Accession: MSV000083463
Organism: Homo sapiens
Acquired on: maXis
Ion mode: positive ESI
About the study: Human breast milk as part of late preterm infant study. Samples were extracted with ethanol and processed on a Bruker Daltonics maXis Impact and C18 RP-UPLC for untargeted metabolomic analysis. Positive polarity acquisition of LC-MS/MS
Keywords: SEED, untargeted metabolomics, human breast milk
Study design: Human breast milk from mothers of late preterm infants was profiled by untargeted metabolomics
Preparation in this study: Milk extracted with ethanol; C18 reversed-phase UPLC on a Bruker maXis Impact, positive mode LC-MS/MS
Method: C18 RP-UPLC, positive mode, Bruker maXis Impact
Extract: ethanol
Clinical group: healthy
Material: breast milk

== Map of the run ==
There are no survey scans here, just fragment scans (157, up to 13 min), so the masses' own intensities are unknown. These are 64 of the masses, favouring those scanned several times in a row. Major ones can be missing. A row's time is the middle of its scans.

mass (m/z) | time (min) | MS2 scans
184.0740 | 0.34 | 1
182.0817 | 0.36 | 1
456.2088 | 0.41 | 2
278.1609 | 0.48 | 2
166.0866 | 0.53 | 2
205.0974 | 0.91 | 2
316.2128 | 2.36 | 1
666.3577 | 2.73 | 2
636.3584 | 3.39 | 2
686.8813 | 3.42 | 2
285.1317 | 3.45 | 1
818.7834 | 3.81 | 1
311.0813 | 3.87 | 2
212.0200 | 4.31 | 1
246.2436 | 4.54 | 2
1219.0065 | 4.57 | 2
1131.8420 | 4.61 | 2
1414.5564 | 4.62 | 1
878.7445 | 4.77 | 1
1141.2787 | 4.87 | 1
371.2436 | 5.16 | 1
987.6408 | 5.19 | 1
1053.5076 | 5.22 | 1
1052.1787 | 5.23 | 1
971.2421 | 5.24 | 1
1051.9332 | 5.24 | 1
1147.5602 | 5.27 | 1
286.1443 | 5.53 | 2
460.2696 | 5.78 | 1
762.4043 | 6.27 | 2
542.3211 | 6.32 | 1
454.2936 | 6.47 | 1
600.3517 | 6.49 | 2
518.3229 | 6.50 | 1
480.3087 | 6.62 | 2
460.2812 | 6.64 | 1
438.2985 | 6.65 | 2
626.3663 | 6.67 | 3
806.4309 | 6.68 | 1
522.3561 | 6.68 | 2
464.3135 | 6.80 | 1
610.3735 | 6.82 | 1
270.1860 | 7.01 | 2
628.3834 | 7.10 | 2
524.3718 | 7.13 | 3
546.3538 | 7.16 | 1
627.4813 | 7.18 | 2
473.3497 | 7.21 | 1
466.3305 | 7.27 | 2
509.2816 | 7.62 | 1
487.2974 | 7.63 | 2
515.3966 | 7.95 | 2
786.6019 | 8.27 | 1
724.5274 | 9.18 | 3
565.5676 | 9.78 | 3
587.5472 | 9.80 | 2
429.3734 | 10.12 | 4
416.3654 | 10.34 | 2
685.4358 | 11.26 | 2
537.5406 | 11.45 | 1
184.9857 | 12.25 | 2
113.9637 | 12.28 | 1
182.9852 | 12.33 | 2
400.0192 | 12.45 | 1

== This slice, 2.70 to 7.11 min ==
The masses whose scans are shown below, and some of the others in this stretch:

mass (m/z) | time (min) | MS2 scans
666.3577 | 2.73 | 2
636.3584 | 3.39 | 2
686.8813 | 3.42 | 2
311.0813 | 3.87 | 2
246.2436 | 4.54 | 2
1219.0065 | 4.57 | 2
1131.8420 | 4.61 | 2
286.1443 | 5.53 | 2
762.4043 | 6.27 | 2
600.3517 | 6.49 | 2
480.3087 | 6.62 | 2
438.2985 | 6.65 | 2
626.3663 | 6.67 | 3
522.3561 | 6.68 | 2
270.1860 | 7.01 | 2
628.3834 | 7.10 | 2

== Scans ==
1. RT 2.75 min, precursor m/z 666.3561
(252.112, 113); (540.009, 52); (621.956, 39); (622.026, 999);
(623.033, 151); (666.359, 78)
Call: Tentative composition C29H48N9O9+. A better scan would help confirm this. Some main peaks are unassigned, so the spectrum may be mixed.

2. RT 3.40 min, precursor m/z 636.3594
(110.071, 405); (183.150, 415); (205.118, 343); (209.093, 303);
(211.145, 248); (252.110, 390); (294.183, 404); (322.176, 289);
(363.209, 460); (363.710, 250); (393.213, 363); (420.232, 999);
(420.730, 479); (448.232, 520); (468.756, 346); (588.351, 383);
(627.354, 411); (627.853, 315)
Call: Low-mass fragments fit 110.071 C5H8N3+.

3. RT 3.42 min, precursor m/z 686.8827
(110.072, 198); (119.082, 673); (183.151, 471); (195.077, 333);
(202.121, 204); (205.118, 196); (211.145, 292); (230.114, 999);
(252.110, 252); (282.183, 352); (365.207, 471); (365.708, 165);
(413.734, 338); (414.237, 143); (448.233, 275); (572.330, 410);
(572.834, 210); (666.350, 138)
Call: Low-mass fragments fit 119.082 C4H11N2O2+.

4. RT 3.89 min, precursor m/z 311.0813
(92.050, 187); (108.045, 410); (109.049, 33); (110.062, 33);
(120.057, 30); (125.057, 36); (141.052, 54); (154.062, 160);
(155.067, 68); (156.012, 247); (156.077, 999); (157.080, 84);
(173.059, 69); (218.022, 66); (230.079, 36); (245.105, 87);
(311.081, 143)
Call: [M+H]+ of C12H14N4O4S, probably Sulfadimethoxine, COc1cc(NS(=O)(=O)c2ccc(N)cc2)nc(OC)n1. (p = 0.79). Likely class: Benzene and substituted derivatives.
Chance of each structure for C12H14N4O4S [M+H]+: Sulfadimethoxine, COc1cc(NS(=O)(=O)c2ccc(N)cc2)nc(OC)n1, p=0.79; sulphamoprine, COc1cc(OC)nc(NS(=O)(=O)c2ccc(N)cc2)n1, p=0.09; Sulfadoxine, COc1ncnc(NS(=O)(=O)c2ccc(N)cc2)c1OC, p=0.05; none of these, p=0.07
Assigned peaks: 311.081 C12H15N4O4S+ precursor; 156.077 C6H10N3O2+; 156.012 C6H6NO2S+; 154.062 C6H8N3O2+; 108.045 C6H6NO+; 92.050 C6H6N+

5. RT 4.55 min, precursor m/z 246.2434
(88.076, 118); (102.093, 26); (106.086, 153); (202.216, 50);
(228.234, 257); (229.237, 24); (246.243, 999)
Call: Ion formula C14H32NO2+; adduct and structure open. (p = 1.00). Likely class: Fatty Acyls.
Assigned peaks: 246.243 C14H32NO2+ precursor; 202.216 C12H28NO+ (loss of C2H4O)

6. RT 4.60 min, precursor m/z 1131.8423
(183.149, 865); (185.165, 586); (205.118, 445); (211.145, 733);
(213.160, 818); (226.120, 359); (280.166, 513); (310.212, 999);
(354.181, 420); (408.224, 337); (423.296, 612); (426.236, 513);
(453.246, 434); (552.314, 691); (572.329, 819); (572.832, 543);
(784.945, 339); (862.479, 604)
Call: No confident match or formula.

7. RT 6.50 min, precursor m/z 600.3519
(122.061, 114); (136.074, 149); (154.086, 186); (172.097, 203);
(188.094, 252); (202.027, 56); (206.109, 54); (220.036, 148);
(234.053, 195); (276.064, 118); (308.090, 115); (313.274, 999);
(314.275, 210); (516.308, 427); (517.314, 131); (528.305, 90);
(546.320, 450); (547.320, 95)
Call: Precursor loses 3 H2O to 546.320. Low-mass fragments fit 122.061 C7H8NO+.

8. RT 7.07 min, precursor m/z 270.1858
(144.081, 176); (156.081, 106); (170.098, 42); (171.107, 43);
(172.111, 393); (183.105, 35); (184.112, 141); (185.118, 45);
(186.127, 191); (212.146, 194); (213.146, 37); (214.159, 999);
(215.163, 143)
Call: C18H24NO+; most likely C18H23NO as [M+H]+. No structure assigned. A better scan would help confirm this. (p = 0.82).
Assigned peaks: 214.159 C15H20N+ (loss of C3H4O); 184.112 C13H14N+ (loss of C5H10O); 156.081 C11H10N+; 144.081 C10H10N+

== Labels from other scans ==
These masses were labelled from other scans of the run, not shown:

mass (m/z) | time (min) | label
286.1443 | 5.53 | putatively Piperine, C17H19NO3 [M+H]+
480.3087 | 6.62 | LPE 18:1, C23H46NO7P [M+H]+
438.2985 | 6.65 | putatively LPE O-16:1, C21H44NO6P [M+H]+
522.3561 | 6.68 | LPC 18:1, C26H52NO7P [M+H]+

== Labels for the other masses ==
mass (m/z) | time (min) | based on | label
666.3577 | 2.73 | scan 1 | tentatively C29H48N9O9+ (the spectrum may be mixed)
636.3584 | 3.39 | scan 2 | unknown
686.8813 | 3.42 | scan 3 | unknown
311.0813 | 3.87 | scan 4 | likely Sulfadimethoxine, C12H14N4O4S [M+H]+, often an added standard
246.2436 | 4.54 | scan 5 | C14H32NO2+
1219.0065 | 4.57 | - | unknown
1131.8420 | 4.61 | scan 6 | unknown
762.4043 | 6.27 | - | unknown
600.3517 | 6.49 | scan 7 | unknown
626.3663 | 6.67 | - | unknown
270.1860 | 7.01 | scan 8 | probably C18H23NO [M+H]+
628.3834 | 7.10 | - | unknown